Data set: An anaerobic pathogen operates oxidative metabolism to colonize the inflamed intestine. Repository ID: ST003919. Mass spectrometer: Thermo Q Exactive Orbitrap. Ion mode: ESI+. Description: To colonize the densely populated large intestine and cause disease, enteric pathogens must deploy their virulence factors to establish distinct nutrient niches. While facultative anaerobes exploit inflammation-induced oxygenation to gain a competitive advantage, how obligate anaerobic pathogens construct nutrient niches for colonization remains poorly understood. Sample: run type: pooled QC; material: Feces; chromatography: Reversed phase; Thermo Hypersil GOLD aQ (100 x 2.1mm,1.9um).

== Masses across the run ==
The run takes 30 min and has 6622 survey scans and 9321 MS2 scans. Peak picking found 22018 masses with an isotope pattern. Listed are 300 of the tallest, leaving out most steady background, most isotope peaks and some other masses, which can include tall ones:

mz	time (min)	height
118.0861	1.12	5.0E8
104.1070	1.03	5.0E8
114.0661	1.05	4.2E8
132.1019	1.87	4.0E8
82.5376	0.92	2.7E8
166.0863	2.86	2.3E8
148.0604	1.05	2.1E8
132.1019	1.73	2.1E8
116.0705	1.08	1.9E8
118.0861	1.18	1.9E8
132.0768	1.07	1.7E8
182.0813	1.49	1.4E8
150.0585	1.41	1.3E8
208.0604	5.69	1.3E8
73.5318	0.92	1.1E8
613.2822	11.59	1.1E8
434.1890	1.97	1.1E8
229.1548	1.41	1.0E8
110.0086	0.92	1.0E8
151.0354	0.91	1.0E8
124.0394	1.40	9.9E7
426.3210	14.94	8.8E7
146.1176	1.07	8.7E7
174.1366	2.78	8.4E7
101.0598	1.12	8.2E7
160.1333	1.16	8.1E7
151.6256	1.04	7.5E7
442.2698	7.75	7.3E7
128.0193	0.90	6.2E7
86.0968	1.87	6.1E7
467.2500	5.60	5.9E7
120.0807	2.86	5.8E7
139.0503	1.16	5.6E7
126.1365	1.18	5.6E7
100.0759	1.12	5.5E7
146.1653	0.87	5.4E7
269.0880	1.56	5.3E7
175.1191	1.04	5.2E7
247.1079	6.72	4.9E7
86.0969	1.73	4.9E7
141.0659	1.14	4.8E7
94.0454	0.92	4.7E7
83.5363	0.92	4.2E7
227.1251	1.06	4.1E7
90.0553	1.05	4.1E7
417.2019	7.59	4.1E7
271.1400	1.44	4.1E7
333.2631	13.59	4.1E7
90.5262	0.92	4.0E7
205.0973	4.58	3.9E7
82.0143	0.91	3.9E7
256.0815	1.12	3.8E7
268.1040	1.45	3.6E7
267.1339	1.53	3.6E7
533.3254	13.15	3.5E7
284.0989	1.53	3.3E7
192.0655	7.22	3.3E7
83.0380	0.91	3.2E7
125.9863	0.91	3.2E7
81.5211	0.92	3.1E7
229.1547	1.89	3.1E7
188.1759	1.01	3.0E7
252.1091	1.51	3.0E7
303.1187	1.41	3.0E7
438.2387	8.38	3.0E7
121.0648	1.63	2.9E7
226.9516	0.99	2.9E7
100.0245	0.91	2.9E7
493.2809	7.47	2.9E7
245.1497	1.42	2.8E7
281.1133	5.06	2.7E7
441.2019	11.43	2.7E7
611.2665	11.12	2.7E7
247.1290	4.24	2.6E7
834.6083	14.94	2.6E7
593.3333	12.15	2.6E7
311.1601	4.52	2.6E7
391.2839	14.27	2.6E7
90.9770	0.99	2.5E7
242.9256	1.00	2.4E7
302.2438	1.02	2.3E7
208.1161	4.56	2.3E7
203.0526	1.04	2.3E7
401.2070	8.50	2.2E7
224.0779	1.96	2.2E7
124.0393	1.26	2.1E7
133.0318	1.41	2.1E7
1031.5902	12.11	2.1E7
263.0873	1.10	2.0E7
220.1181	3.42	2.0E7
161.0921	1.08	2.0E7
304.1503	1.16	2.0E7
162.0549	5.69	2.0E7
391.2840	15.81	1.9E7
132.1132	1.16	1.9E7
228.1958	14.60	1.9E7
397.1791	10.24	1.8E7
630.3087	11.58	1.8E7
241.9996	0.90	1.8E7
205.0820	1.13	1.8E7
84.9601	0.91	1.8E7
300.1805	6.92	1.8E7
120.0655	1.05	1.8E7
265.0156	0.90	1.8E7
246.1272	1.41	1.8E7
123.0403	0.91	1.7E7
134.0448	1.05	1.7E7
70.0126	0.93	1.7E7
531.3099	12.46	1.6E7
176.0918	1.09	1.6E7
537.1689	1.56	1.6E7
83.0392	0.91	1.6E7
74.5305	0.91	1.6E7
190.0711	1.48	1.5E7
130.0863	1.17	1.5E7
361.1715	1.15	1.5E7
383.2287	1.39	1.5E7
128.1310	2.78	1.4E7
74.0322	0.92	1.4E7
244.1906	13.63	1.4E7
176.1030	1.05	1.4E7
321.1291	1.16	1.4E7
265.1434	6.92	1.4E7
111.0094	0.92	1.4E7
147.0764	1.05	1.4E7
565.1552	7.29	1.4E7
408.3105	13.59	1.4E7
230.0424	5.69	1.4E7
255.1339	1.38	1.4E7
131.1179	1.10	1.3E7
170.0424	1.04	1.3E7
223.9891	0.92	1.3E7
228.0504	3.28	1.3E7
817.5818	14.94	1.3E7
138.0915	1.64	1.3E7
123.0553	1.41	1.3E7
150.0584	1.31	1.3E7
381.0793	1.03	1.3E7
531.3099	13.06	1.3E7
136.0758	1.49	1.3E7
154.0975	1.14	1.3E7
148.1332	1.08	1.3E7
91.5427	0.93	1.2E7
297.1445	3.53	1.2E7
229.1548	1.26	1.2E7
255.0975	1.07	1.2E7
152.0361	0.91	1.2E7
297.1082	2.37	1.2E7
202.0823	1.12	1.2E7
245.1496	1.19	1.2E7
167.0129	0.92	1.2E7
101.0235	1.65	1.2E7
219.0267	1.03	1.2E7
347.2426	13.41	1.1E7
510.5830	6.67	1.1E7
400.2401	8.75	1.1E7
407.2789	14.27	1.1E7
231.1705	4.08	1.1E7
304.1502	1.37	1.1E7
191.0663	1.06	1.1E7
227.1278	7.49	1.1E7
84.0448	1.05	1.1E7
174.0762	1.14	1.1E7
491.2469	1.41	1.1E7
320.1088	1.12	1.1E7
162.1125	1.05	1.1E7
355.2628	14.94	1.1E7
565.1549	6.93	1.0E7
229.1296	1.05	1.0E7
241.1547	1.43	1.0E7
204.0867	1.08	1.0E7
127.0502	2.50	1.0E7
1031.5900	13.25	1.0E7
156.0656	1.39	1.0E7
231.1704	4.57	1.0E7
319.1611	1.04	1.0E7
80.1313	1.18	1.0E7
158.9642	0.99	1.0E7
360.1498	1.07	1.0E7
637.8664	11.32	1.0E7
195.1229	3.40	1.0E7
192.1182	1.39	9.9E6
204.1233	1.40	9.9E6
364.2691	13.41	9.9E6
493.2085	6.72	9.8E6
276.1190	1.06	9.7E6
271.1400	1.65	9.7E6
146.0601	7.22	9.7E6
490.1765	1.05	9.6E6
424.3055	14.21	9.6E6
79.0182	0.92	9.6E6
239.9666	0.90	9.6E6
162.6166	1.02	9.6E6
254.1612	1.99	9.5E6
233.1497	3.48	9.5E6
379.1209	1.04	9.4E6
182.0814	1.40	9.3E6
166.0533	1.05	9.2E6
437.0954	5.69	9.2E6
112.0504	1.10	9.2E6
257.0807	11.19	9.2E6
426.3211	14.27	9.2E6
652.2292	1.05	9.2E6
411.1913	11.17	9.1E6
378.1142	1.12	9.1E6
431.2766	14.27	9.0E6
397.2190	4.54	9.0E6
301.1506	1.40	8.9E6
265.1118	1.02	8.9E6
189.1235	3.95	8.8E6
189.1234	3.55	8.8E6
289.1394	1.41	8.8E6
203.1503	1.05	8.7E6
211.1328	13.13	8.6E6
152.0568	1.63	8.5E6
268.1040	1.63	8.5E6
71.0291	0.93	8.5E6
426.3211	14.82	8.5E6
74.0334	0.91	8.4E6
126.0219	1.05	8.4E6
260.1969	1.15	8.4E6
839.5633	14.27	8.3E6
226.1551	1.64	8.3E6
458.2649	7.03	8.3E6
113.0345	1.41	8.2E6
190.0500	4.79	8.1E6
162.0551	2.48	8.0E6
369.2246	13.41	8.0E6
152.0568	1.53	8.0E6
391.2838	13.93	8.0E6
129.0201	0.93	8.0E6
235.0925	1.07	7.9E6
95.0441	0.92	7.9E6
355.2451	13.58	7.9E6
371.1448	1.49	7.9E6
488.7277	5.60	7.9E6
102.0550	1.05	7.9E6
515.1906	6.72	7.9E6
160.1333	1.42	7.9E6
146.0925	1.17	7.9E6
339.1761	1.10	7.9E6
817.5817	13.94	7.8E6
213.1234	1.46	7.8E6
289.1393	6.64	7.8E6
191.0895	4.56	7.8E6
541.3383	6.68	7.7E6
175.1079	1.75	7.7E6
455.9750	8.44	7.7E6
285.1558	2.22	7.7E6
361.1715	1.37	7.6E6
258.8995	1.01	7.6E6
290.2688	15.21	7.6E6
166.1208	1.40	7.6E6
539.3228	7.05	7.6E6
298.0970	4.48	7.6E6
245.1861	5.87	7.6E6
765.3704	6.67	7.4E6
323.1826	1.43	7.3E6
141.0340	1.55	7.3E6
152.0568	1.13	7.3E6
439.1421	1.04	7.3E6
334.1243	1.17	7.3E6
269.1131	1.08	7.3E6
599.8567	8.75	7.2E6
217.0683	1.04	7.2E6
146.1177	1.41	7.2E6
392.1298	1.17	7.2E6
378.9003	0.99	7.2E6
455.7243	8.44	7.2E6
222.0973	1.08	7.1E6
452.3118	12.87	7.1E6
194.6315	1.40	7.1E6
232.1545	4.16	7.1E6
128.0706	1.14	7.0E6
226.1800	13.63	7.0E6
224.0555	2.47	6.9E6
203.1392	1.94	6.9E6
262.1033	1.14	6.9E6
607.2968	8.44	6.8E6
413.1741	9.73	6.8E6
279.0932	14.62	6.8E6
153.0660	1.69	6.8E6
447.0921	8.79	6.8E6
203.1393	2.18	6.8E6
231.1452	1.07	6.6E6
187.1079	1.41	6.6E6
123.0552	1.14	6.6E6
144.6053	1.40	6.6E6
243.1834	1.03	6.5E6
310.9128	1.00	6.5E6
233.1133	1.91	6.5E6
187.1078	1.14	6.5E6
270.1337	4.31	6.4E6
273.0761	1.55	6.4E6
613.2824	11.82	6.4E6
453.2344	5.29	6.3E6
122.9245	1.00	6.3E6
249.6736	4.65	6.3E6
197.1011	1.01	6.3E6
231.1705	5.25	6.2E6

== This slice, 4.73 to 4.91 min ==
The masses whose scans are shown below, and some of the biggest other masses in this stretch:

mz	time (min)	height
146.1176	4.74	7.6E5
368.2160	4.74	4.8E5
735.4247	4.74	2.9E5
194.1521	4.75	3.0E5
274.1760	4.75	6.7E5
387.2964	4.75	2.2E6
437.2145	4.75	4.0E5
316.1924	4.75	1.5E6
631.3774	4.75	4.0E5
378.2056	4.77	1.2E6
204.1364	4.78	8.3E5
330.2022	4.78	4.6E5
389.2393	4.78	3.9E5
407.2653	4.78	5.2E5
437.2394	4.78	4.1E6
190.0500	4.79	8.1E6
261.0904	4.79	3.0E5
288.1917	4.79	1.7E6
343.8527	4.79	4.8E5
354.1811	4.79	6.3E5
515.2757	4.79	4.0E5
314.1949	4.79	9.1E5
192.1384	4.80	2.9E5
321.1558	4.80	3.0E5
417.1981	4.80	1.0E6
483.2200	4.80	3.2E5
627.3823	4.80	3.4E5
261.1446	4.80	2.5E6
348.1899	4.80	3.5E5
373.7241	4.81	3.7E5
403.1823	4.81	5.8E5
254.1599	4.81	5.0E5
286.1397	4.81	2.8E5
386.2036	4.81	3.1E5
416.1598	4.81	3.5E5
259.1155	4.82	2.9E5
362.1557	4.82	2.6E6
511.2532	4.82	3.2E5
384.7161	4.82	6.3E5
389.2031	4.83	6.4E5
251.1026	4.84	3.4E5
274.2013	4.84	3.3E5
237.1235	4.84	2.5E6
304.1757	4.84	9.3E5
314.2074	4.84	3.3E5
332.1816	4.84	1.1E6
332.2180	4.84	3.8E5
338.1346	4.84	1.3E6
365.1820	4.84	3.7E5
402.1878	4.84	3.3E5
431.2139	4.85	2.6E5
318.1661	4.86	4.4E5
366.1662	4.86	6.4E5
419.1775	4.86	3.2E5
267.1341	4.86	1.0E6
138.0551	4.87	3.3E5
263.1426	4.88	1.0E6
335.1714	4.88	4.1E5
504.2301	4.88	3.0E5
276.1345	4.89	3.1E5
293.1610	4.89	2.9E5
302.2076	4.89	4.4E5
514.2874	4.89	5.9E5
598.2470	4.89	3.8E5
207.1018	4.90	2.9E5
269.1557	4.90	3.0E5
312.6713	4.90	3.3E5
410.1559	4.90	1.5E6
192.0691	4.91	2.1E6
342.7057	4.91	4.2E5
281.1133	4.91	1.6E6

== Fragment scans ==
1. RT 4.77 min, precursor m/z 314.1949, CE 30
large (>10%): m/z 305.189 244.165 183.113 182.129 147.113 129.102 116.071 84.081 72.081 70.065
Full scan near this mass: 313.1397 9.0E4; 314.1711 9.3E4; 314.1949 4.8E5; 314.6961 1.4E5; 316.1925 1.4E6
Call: Small ions: 147.113 C6H15N2O2+, 129.102 C6H13N2O+, 116.071 C5H10NO2+, 84.081 C5H10N+, 72.081 C4H10N+, 70.065 C4H8N+.

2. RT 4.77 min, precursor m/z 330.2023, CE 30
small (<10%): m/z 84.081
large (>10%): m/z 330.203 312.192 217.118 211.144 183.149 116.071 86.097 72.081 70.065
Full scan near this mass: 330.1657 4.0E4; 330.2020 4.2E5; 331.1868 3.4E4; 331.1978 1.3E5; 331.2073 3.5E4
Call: Tentatively Ile-Pro-Thr, CCC(C)C(N)C(=O)N1CCCC1C(=O)NC(C(=O)O)C(C)O or a related isomer (C15H27N3O5, [M+H]+). Likely class: Carboxylic acids and derivatives.
Peaks:
70.065 C4H8N+
72.081 C4H10N+
84.081 C5H10N+
86.097 C5H12N+
116.071 C5H10NO2+
183.149 C10H19N2O+ (loss of C5H9NO4)
211.144 C11H19N2O2+ (loss of C4H9NO3)
217.118 C9H17N2O4+ (loss of C6H11NO)
312.192 C15H26N3O4+ (loss of H2O)
330.203 precursor

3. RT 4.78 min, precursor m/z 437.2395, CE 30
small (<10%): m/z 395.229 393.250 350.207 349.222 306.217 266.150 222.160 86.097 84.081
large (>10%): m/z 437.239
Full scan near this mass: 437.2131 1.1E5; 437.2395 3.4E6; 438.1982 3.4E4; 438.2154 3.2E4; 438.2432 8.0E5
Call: Composition C21H33N4O6+; not identified further. Likely class: Carboxylic acids and derivatives.
Peaks:
84.081 C5H10N+
86.097 C5H12N+
222.160 C12H20N3O+
266.150 C13H20N3O3+ (loss of C8H13NO3)
306.217 C17H28N3O2+ (loss of C4H5NO4)
350.207 C18H28N3O4+ (loss of C3H5NO2)
393.250 C20H33N4O4+ (loss of CO2)
395.229 C19H31N4O5+ (loss of C2H2O)
437.239 precursor

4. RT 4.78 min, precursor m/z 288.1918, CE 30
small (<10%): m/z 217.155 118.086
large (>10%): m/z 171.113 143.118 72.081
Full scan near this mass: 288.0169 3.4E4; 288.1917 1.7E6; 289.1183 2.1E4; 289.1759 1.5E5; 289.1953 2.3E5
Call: [M+H]+ of C13H25N3O4; probably Ala-Val-Val, CC(N)C(=O)NC(C(=O)NC(C(=O)O)C(C)C)C(C)C or a near isomer. Likely class: Polypeptides.
Peaks:
72.081 C4H10N+
118.086 C5H12NO2+ (loss of C8H14N2O2)
143.118 C7H15N2O+ (loss of C6H11NO3)
171.113 C8H15N2O2+ (loss of C5H11NO2)
217.155 C10H21N2O3+ (loss of C3H5NO)

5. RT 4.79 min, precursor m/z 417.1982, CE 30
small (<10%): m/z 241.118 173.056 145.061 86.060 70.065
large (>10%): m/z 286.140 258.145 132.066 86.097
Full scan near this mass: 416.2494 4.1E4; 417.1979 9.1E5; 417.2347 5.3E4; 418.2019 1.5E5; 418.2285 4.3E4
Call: C17H29N4O8+; most likely C17H28N4O8 as [M+H]+. No structure assigned. Likely class: Carboxylic acids and derivatives.
Structure candidates for C17H28N4O8 [M+H]+, most likely first:
7% CCC(C)C(NC(=O)C(CC(=O)O)NC(=O)CN)C(=O)N1CC(O)CC1C(=O)O (in silico)
7% CC(C)CC(NC(=O)CNC(=O)C(N)CC(=O)O)C(=O)N1CC(O)CC1C(=O)O (in silico)
4% CCC(C)C(NC(=O)CNC(=O)C(N)CC(=O)O)C(=O)N1CC(O)CC1C(=O)O (in silico)
82% none of these
Peaks:
70.065 C4H8N+
86.060 C4H8NO+
86.097 C5H12N+
132.066 C5H10NO3+
145.061 C5H9N2O3+
173.056 C6H9N2O4+
241.118 C11H17N2O4+ (loss of C6H12N2O4)
258.145 C11H20N3O4+ (loss of C6H9NO4)
286.140 C12H20N3O5+ (loss of C5H9NO3)

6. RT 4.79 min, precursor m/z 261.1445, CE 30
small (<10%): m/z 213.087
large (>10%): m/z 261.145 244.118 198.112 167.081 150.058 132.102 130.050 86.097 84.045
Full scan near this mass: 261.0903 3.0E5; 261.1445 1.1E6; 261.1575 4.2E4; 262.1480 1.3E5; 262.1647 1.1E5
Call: Level 2: gamma-Glutamylleucine | C11H20N2O5 | [M+H]+ | CC(C)CC(NC(=O)CCC(N)C(=O)O)C(=O)O No standard was run, so an isomer is possible.
Peaks:
84.045 C4H6NO+ (loss of C7H15NO4)
86.097 C5H12N+ (loss of C6H9NO5)
130.050 C5H8NO3+ (loss of C6H13NO2)
132.102 C6H14NO2+ (loss of C5H7NO3)
198.112 C10H16NO3+ (loss of CH5NO2)
244.118 C11H18NO5+ (loss of NH3)
261.145 precursor

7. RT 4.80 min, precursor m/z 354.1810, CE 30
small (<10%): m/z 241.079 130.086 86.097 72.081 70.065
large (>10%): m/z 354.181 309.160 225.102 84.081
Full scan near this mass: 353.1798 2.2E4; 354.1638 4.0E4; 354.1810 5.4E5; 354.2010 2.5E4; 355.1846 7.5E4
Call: Tentative formulas, best first: C20H24N3O3+, score 0.81. If right, neutral C20H23N3O3, [M+H]+. Assuming C20H24N3O3+: assigned product ions: 309.160 C19H21N2O2+, 225.102 C14H13N2O+, 130.086 C6H12NO2+, 86.097 C5H12N+, 84.081 C5H10N+, 72.081 C4H10N+, 70.065 C4H8N+. Mass differences fit CH3NO to 309.160.

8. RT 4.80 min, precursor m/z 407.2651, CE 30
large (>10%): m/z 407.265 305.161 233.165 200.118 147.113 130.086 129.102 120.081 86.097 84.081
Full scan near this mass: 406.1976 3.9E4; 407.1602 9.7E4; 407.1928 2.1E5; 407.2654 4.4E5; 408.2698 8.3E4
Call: Tentatively FIK, CCC(C)C(NC(=O)C(N)Cc1ccccc1)C(=O)NC(CCCCN)C(=O)O or a related isomer (C21H34N4O4, [M+H]+). Likely class: Polypeptides.
Structure candidates for C21H34N4O4 [M+H]+, most likely first:
6% phenylalanylleucyllysine, CC(C)CC(NC(=O)C(N)Cc1ccccc1)C(=O)NC(CCCCN)C(=O)O
6% FIK, CCC(C)C(NC(=O)C(N)Cc1ccccc1)C(=O)NC(CCCCN)C(=O)O
88% none of these
Peaks:
84.081 C5H10N+
86.097 C5H12N+
120.081 C8H10N+
129.102 C6H13N2O+
130.086 C6H12NO2+
147.113 C6H15N2O2+
200.118 C12H14N3+
233.165 C14H21N2O+ (loss of C7H14N2O3)
305.161 C15H21N4O3+ (loss of C6H14O)
407.265 precursor

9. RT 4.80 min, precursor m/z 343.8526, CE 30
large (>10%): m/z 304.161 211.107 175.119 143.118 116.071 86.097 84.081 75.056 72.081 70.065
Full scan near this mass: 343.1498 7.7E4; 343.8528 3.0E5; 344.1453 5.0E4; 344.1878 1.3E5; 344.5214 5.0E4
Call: Small ions: 143.118 C7H15N2O+, 116.071 C5H10NO2+, 86.097 C5H12N+, 84.081 C5H10N+, 75.056 C2H7N2O+, 72.081 C4H10N+, 70.065 C4H8N+.

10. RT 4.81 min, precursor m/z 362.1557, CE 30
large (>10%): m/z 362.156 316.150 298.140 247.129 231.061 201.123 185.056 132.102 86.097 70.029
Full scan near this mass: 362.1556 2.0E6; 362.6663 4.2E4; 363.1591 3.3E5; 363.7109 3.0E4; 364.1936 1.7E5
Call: C14H24N3O8+; most likely C14H23N3O8 as [M+H]+. No structure assigned.
Structure candidates for C14H23N3O8 [M+H]+, most likely first:
12% Asp-Asp-Ile, CCC(C)C(NC(=O)C(CC(=O)O)NC(=O)C(N)CC(=O)O)C(=O)O
11% Asp-Asp-Leu, CC(C)CC(NC(=O)C(CC(=O)O)NC(=O)C(N)CC(=O)O)C(=O)O
77% none of these
Peaks:
70.029 C3H4NO+
86.097 C5H12N+
132.102 C6H14NO2+
185.056 C7H9N2O4+ (loss of C7H15NO4)
201.123 C9H17N2O3+ (loss of C5H7NO5)
231.061 C8H11N2O6+ (loss of C6H13NO2)
247.129 C10H19N2O5+ (loss of C4H5NO3)
298.140 C13H20N3O5+ (loss of CH2O2 + H2O)
316.150 C13H22N3O6+ (loss of CH2O2)
362.156 precursor

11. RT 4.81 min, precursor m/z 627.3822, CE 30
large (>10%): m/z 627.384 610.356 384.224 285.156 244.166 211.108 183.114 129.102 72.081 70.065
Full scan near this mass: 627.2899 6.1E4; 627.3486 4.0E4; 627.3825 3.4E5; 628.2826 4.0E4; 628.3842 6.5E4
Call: C28H51N8O8+; most likely C28H50N8O8 as [M+H]+. No structure assigned. Likely class: Polypeptides.
Peaks:
70.065 C4H8N+
72.081 C4H10N+
129.102 C6H13N2O+
183.114 C9H15N2O2+
211.108 C10H15N2O3+
244.166 C11H22N3O3+
285.156 C12H21N4O4+
384.224 C17H30N5O5+
610.356 C28H48N7O8+ (loss of NH3)
627.384 precursor

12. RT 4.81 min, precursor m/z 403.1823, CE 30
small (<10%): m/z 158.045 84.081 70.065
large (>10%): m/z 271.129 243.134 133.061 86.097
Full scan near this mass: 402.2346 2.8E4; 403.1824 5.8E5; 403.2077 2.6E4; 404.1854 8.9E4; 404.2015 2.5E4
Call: C16H27N4O8+; most likely C16H26N4O8 as [M+H]+. No structure assigned.
Peaks:
70.065 C4H8N+
84.081 C5H10N+
86.097 C5H12N+
133.061 C4H9N2O3+
158.045 C6H8NO4+
243.134 C11H19N2O4+ (loss of C5H8N2O4)
271.129 C12H19N2O5+ (loss of C4H8N2O3)

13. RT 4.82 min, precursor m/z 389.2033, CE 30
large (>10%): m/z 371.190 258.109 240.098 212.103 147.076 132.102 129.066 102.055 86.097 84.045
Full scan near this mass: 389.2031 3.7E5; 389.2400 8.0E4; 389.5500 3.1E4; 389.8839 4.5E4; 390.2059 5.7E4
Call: C16H29N4O7+; most likely C16H28N4O7 as [M+H]+. No structure assigned.
Structure candidates for C16H28N4O7 [M+H]+, most likely first:
6% Gln-Glu-Ile, CCC(C)C(NC(=O)C(CCC(=O)O)NC(=O)C(N)CCC(N)=O)C(=O)O
4% Glu-Gln-Ile, CCC(C)C(NC(=O)C(CCC(N)=O)NC(=O)C(N)CCC(=O)O)C(=O)O
90% none of these
Peaks:
84.045 C4H6NO+
86.097 C5H12N+
102.055 C4H8NO2+
129.066 C5H9N2O2+
132.102 C6H14NO2+
147.076 C5H11N2O3+
212.103 C9H14N3O3+ (loss of C7H15NO4)
240.098 C10H14N3O4+ (loss of C6H15NO3)
258.109 C10H16N3O5+ (loss of C6H13NO2)

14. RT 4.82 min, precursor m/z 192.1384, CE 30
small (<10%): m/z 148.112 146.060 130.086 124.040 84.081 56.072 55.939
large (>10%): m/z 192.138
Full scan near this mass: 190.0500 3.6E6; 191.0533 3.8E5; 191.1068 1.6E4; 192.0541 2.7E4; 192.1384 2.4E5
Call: Best ion formula, uncertain: C12H18NO+.
Peaks:
84.081 C5H10N+ (loss of C7H8O)
148.112 C10H14N+ (loss of C2H4O)
192.138 precursor

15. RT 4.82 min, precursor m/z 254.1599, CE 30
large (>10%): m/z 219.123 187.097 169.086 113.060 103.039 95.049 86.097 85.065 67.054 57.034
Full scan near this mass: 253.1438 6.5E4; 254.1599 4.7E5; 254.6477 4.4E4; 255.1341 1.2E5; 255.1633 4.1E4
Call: Composition C10H24NO6+; not identified further.
Peaks:
57.034 C3H5O+
67.054 C5H7+
85.065 C5H9O+
95.049 C6H7O+
103.039 C4H7O3+
113.060 C6H9O2+
169.086 C9H13O3+
187.097 C9H15O4+
219.123 C10H19O5+ (loss of H2O + NH3)

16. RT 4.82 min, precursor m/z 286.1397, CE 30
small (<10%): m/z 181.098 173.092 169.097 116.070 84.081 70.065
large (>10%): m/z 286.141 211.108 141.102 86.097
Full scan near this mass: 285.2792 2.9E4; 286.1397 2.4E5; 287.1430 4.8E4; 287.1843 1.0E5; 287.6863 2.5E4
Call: Elutes with scan 5, which has this ion among its fragments, so it may be a piece broken off in the ion source. Going by this scan only: Composition C12H20N3O5+; not identified further. Likely class: Carboxylic acids and derivatives.
Peaks:
70.065 C4H8N+
84.081 C5H10N+
86.097 C5H12N+
116.070 C5H10NO2+ (loss of C7H10N2O3)
141.102 C7H13N2O+ (loss of C5H7NO4)
169.097 C8H13N2O2+ (loss of C4H7NO3)
173.092 C7H13N2O3+ (loss of C5H7NO2)
181.098 C9H13N2O2+ (loss of C3H7NO3)
211.108 C10H15N2O3+ (loss of C2H5NO2)
286.141 precursor

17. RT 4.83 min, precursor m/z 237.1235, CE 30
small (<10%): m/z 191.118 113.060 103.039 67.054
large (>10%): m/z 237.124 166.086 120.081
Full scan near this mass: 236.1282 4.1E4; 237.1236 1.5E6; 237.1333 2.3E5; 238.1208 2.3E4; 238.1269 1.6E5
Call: C12H17N2O3+; most likely C12H16N2O3 as [M+H]+. No structure assigned. Likely class: Carboxylic acids and derivatives.
Structure candidates for C12H16N2O3 [M+H]+, most likely first:
30% Ala-phe, CC(N)C(=O)NC(Cc1ccccc1)C(=O)O
70% none of these
Peaks:
67.054 C5H7+ (loss of C7H10N2O3)
103.039 C4H7O3+ (loss of C8H10N2)
113.060 C6H9O2+ (loss of C6H8N2O)
120.081 C8H10N+ (loss of C4H7NO3)
166.086 C9H12NO2+ (loss of C3H5NO)
191.118 C11H15N2O+ (loss of CH2O2)
237.124 precursor

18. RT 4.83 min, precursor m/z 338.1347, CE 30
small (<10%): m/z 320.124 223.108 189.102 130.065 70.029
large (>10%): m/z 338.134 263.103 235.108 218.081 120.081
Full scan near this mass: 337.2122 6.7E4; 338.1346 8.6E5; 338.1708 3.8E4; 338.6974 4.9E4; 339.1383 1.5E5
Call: [M+H]+ of C15H19N3O6; probably Asp-Phe-Gly, NC(CC(=O)O)C(=O)NC(Cc1ccccc1)C(=O)NCC(=O)O or a near isomer. Likely class: Polypeptides.
Peaks:
70.029 C3H4NO+
120.081 C8H10N+
130.065 C9H8N+
189.102 C11H13N2O+ (loss of C4H7NO5)
218.081 C12H12NO3+ (loss of C3H8N2O3)
223.108 C11H15N2O3+ (loss of C4H5NO3)
235.108 C12H15N2O3+ (loss of C3H5NO3)
263.103 C13H15N2O4+ (loss of C2H5NO2)
320.124 C15H18N3O5+ (loss of H2O)
338.134 precursor

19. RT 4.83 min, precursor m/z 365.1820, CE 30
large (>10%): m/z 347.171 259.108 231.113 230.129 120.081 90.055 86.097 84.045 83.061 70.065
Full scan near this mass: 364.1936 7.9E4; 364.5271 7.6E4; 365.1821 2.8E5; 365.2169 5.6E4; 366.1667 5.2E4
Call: Tentatively Gln-Phe-Ala, CC(NC(=O)C(Cc1ccccc1)NC(=O)C(N)CCC(N)=O)C(=O)O or a related isomer (C17H24N4O5, [M+H]+).
Structure candidates for C17H24N4O5 [M+H]+, most likely first:
26% Gln-Phe-Ala, CC(NC(=O)C(Cc1ccccc1)NC(=O)C(N)CCC(N)=O)C(=O)O
74% none of these
Peaks:
70.065 C4H8N+
83.061 C4H7N2+
84.045 C4H6NO+
86.097 C5H12N+
90.055 C3H8NO2+
120.081 C8H10N+
230.129 C13H16N3O+ (loss of C4H9NO4)
231.113 C13H15N2O2+ (loss of C4H10N2O3)
259.108 C14H15N2O3+ (loss of C3H10N2O2)
347.171 C17H23N4O4+ (loss of H2O)

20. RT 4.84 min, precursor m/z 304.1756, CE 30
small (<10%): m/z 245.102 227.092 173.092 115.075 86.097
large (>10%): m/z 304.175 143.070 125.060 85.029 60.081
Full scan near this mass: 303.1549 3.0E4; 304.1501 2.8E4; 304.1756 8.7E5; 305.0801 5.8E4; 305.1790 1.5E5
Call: CAR 7:1;O2, C14H25NO6, [M+H]+; acylcarnitine by its class-specific fragments. Only the carbons, unsaturation and extra oxygens of the chain are known.
Peaks:
60.081 C3H10N+
85.029 C4H5O2+
86.097 C5H12N+
115.075 C6H11O2+ (loss of C8H15NO4)
125.060 C7H9O2+ (loss of C7H17NO4)
143.070 C7H11O3+ (loss of C7H15NO3)
227.092 C11H15O5+
245.102 C11H17O6+ (loss of C3H9N)
304.175 precursor

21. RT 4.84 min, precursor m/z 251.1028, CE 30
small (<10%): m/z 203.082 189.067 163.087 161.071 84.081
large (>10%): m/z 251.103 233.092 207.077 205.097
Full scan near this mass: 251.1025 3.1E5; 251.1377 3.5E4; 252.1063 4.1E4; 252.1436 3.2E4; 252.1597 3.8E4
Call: Composition C12H15N2O4+; not identified further.
Peaks:
84.081 C5H10N+ (loss of C7H5NO4)
161.071 C9H9N2O+ (loss of C3H6O3)
163.087 C9H11N2O+ (loss of C3H4O3)
189.067 C10H9N2O2+ (loss of C2H6O2)
203.082 C11H11N2O2+ (loss of CH4O2)
205.097 C11H13N2O2+ (loss of CH2O2)
207.077 C10H11N2O3+ (loss of C2H4O)
233.092 C12H13N2O3+ (loss of H2O)
251.103 precursor

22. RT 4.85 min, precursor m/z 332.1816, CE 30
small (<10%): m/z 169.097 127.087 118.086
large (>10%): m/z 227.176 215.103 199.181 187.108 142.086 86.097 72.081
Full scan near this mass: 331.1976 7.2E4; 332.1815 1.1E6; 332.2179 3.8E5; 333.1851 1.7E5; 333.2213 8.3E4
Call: Tentatively Asp-Val-Val, CC(C)C(NC(=O)C(NC(=O)C(N)CC(=O)O)C(C)C)C(=O)O or a related isomer (C14H25N3O6, [M+H]+). Likely class: Polypeptides.
Peaks:
72.081 C4H10N+
86.097 C5H12N+
118.086 C5H12NO2+
127.087 C6H11N2O+
142.086 C7H12NO2+ (loss of C7H14N2O4)
169.097 C8H13N2O2+ (loss of C6H13NO4)
187.108 C8H15N2O3+ (loss of C6H11NO3)
199.181 C11H23N2O+ (loss of C3H3NO5)
215.103 C9H15N2O4+ (loss of C5H11NO2)
227.176 C12H23N2O2+ (loss of C2H3NO4)

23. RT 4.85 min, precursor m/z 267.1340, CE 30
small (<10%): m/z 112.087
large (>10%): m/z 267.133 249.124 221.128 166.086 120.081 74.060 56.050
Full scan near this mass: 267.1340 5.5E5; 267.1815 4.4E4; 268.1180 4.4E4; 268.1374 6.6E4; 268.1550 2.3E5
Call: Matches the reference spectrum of H-Thr-Phe-OH. Formula C13H18N2O4, ion [M+H]+, structure CC(O)C(N)C(=O)NC(Cc1ccccc1)C(=O)O.
Peaks:
56.050 C3H6N+
74.060 C3H8NO+ (loss of C10H11NO3)
120.081 C8H10N+ phenylalanine immonium
166.086 C9H12NO2+ (*NC(Cc1ccccc1)C(=O)O)
221.128 C12H17N2O2+ (loss of CH2O2)
249.124 C13H17N2O3+ (loss of H2O)
267.133 precursor

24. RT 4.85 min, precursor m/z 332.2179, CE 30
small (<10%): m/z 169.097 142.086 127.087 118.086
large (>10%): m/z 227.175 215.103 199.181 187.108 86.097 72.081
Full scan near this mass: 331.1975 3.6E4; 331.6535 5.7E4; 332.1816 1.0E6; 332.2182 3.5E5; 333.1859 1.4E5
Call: C15H30N3O5+; most likely C15H29N3O5 as [M+H]+. No structure assigned.
Structure candidates for C15H29N3O5 [M+H]+, most likely first:
5% Ile-Leu-Ser, CCC(C)C(N)C(=O)NC(CC(C)C)C(=O)NC(CO)C(=O)O
4% Leu-Ile-Ser, CCC(C)C(NC(=O)C(N)CC(C)C)C(=O)NC(CO)C(=O)O
4% Ile-Ile-Ser, CCC(C)C(N)C(=O)NC(C(=O)NC(CO)C(=O)O)C(C)CC
87% none of these
Peaks:
72.081 C4H10N+
86.097 C5H12N+
118.086 C5H12NO2+
127.087 C6H11N2O+
142.086 C7H12NO2+ (loss of C8H18N2O3)
169.097 C8H13N2O2+ (loss of C7H17NO3)
187.108 C8H15N2O3+ (loss of C7H15NO2)
199.181 C11H23N2O+ (loss of C4H7NO4)
215.103 C9H15N2O4+ (loss of C6H15NO)
227.175 C12H23N2O2+ (loss of C3H7NO3)

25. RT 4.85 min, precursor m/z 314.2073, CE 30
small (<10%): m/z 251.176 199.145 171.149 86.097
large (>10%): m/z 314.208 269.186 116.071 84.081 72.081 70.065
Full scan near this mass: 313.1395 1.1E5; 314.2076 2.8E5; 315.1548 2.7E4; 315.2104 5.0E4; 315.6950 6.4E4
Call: Composition C15H28N3O4+; not identified further. This ion alone may not settle the call.
Peaks:
70.065 C4H8N+
72.081 C4H10N+
84.081 C5H10N+
86.097 C5H12N+
116.071 C5H10NO2+ (loss of C10H18N2O2)
171.149 C9H19N2O+ (loss of C6H9NO3)
251.176 C14H23N2O2+ (loss of CH5NO2)
269.186 C14H25N2O3+ (loss of CH3NO)
314.208 precursor

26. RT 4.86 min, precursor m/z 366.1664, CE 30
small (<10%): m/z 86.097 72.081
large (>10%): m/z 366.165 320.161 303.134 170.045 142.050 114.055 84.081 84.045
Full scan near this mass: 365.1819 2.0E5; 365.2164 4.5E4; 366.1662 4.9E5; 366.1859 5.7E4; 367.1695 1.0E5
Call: Best ion formula, uncertain: C17H24N3O6+. This ion alone may not settle the call.
Peaks:
72.081 C4H10N+
84.045 C4H6NO+
84.081 C5H10N+
86.097 C5H12N+
114.055 C5H8NO2+
142.050 C6H8NO3+
170.045 C7H8NO4+ (loss of C10H16N2O2)
303.134 C16H19N2O4+ (loss of CH5NO2)
320.161 C16H22N3O4+ (loss of CH2O2)
366.165 precursor

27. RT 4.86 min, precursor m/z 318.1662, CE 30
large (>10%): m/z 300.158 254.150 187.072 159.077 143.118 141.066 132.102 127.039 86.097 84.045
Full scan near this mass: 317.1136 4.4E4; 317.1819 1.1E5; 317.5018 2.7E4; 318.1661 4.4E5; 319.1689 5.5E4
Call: Composition C13H24N3O6+; not identified further. Likely class: Carboxylic acids and derivatives.
Peaks:
84.045 C4H6NO+
86.097 C5H12N+
127.039 C6H7O3+ (loss of C7H17N3O3)
132.102 C6H14NO2+ (loss of C7H10N2O4)
141.066 C6H9N2O2+ (loss of C7H15NO4)
143.118 C7H15N2O+ (loss of C6H9NO5)
159.077 C6H11N2O3+ (loss of C7H13NO3)
187.072 C7H11N2O4+ (loss of C6H13NO2)
254.150 C12H20N3O3+ (loss of CH2O2 + H2O)

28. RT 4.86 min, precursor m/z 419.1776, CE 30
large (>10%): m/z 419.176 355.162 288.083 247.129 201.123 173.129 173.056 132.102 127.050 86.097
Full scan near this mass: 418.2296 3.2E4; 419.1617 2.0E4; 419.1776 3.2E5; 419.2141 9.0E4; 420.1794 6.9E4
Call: C16H27N4O9+; most likely C16H26N4O9 as [M+H]+. No structure assigned. Likely class: Polypeptides.
Peaks:
86.097 C5H12N+
127.050 C5H7N2O2+
132.102 C6H14NO2+
173.056 C6H9N2O4+
173.129 C8H17N2O2+
201.123 C9H17N2O3+
247.129 C10H19N2O5+ (loss of C6H8N2O4)
288.083 C10H14N3O7+ (loss of C6H13NO2)
355.162 C15H23N4O6+ (loss of CH2O2 + H2O)
419.176 precursor

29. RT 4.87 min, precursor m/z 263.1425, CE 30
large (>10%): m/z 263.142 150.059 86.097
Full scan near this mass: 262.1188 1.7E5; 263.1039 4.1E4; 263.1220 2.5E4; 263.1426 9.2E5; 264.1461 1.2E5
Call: C11H23N2O3S+; most likely C11H22N2O3S as [M+H]+. No structure assigned.
Structure candidates for C11H22N2O3S [M+H]+, most likely first:
17% Leu-met, CSCCC(NC(=O)C(N)CC(C)C)C(=O)O
7% H-Ile-Met-OH, CCC(C)C(N)C(=O)NC(CCSC)C(=O)O
76% none of these
Peaks:
86.097 C5H12N+ (loss of C6H11NO3S)
150.059 C5H12NO2S+ (loss of C6H11NO)
263.142 precursor

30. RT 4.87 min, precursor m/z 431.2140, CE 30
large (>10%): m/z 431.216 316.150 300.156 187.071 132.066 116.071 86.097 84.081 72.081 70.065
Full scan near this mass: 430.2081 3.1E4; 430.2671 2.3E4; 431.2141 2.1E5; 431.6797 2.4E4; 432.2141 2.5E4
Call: C18H31N4O8+; most likely C18H30N4O8 as [M+H]+. No structure assigned. Likely class: Carboxylic acids and derivatives.
Peaks:
70.065 C4H8N+
72.081 C4H10N+
84.081 C5H10N+
86.097 C5H12N+
116.071 C5H10NO2+
132.066 C5H10NO3+
187.071 C7H11N2O4+
300.156 C13H22N3O5+ (loss of C5H9NO3)
316.150 C13H22N3O6+ (loss of C5H9NO2)
431.216 precursor

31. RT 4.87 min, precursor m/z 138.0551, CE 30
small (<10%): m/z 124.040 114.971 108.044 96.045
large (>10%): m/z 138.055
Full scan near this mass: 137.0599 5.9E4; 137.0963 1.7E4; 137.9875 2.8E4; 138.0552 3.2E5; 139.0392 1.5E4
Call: Composition C7H8NO2+; not identified further.
Peaks:
96.045 C5H6NO+ (loss of C2H2O)
108.044 C6H6NO+ (loss of CH2O)
124.040 C6H6NO2+ (loss of CH2)
138.055 precursor

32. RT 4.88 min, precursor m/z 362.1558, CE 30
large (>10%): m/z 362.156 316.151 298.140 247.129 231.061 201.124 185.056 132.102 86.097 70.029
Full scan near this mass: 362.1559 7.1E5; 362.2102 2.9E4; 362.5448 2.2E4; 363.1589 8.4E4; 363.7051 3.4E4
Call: C14H24N3O8+; most likely C14H23N3O8 as [M+H]+. No structure assigned.
Structure candidates for C14H23N3O8 [M+H]+, most likely first:
12% Asp-Asp-Ile, CCC(C)C(NC(=O)C(CC(=O)O)NC(=O)C(N)CC(=O)O)C(=O)O
11% Asp-Asp-Leu, CC(C)CC(NC(=O)C(CC(=O)O)NC(=O)C(N)CC(=O)O)C(=O)O
77% none of these
Peaks:
70.029 C3H4NO+
86.097 C5H12N+
132.102 C6H14NO2+
185.056 C7H9N2O4+ (loss of C7H15NO4)
201.124 C9H17N2O3+ (loss of C5H7NO5)
231.061 C8H11N2O6+ (loss of C6H13NO2)
247.129 C10H19N2O5+ (loss of C4H5NO3)
298.140 C13H20N3O5+ (loss of CH2O2 + H2O)
316.151 C13H22N3O6+ (loss of CH2O2)
362.156 precursor

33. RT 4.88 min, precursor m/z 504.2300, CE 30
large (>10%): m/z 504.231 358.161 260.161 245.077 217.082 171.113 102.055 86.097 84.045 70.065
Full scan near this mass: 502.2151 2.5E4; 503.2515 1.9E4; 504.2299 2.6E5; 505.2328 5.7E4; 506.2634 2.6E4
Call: C20H34N5O10+; most likely C20H33N5O10 as [M+H]+. No structure assigned. Likely class: Polypeptides.
Peaks:
70.065 C4H8N+
84.045 C4H6NO+
86.097 C5H12N+
102.055 C4H8NO2+
171.113 C8H15N2O2+
217.082 C8H13N2O5+
245.077 C9H13N2O6+
260.161 C11H22N3O4+
358.161 C15H24N3O7+ (loss of C5H10N2O3)
504.231 precursor

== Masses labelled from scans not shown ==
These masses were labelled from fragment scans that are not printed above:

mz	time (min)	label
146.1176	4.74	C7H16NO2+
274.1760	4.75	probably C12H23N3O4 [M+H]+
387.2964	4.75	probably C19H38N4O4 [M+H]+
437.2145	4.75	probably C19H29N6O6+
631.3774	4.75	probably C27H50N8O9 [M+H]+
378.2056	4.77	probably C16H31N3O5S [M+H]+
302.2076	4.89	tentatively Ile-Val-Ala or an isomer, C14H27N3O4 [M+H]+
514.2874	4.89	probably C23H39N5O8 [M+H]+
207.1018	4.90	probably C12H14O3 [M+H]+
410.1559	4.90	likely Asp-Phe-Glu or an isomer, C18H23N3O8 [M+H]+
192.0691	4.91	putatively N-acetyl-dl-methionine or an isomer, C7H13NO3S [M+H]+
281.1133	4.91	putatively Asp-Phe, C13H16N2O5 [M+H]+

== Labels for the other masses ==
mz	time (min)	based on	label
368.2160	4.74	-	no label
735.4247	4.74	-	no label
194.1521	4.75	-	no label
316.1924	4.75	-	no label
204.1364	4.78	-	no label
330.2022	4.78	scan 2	tentatively Ile-Pro-Thr or an isomer, C15H27N3O5 [M+H]+
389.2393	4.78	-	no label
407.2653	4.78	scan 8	tentatively FIK or an isomer, C21H34N4O4 [M+H]+
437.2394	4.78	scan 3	C21H33N4O6+
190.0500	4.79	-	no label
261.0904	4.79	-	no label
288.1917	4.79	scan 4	likely Ala-Val-Val or an isomer, C13H25N3O4 [M+H]+
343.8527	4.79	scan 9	no label
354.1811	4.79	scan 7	no label
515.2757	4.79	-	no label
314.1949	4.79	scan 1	no label
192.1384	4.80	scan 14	tentatively C12H18NO+
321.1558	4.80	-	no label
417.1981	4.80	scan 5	probably C17H28N4O8 [M+H]+
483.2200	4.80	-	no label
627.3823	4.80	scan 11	probably C28H50N8O8 [M+H]+
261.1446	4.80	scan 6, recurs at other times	putatively gamma-Glutamylleucine or an isomer, C11H20N2O5 [M+H]+ (perhaps background, or a peak's tail)
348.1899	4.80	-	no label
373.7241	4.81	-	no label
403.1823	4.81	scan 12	probably C16H26N4O8 [M+H]+
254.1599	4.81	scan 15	C10H24NO6+
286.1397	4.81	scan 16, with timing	C12H20N3O5+, probably an in-source fragment of the molecule that gives 417.1981 (C17H28N4O8)
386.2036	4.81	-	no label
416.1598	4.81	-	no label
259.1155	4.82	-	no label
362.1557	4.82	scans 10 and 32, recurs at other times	probably C14H23N3O8 [M+H]+ (perhaps background, or a peak's tail)
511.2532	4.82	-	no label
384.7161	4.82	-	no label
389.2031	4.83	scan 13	probably C16H28N4O7 [M+H]+
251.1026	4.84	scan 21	C12H15N2O4+
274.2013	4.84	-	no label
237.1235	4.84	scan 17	probably C12H16N2O3 [M+H]+
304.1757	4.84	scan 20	CAR 7:1;O2, C14H25NO6 [M+H]+
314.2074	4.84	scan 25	probably C15H28N3O4+
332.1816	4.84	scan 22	tentatively Asp-Val-Val or an isomer, C14H25N3O6 [M+H]+
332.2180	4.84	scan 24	probably C15H29N3O5 [M+H]+
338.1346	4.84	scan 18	likely Asp-Phe-Gly or an isomer, C15H19N3O6 [M+H]+
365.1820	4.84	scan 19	tentatively Gln-Phe-Ala or an isomer, C17H24N4O5 [M+H]+
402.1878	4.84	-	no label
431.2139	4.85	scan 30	probably C18H30N4O8 [M+H]+
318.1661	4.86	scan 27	C13H24N3O6+
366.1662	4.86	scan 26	tentatively C17H24N3O6+
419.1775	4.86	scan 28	probably C16H26N4O9 [M+H]+
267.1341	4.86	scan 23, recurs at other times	putatively H-Thr-Phe-OH, C13H18N2O4 [M+H]+ (perhaps background, or a peak's tail)
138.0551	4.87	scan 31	C7H8NO2+
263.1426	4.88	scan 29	probably C11H22N2O3S [M+H]+
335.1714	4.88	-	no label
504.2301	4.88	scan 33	probably C20H33N5O10 [M+H]+
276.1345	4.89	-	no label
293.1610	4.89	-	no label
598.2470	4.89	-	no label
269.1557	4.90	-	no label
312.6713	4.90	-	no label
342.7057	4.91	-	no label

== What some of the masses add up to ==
- At 4.80 min, 2 masses probably come from one molecule, C17H28N4O8: 417.1981 [M+H]+ and 286.1397 fragment.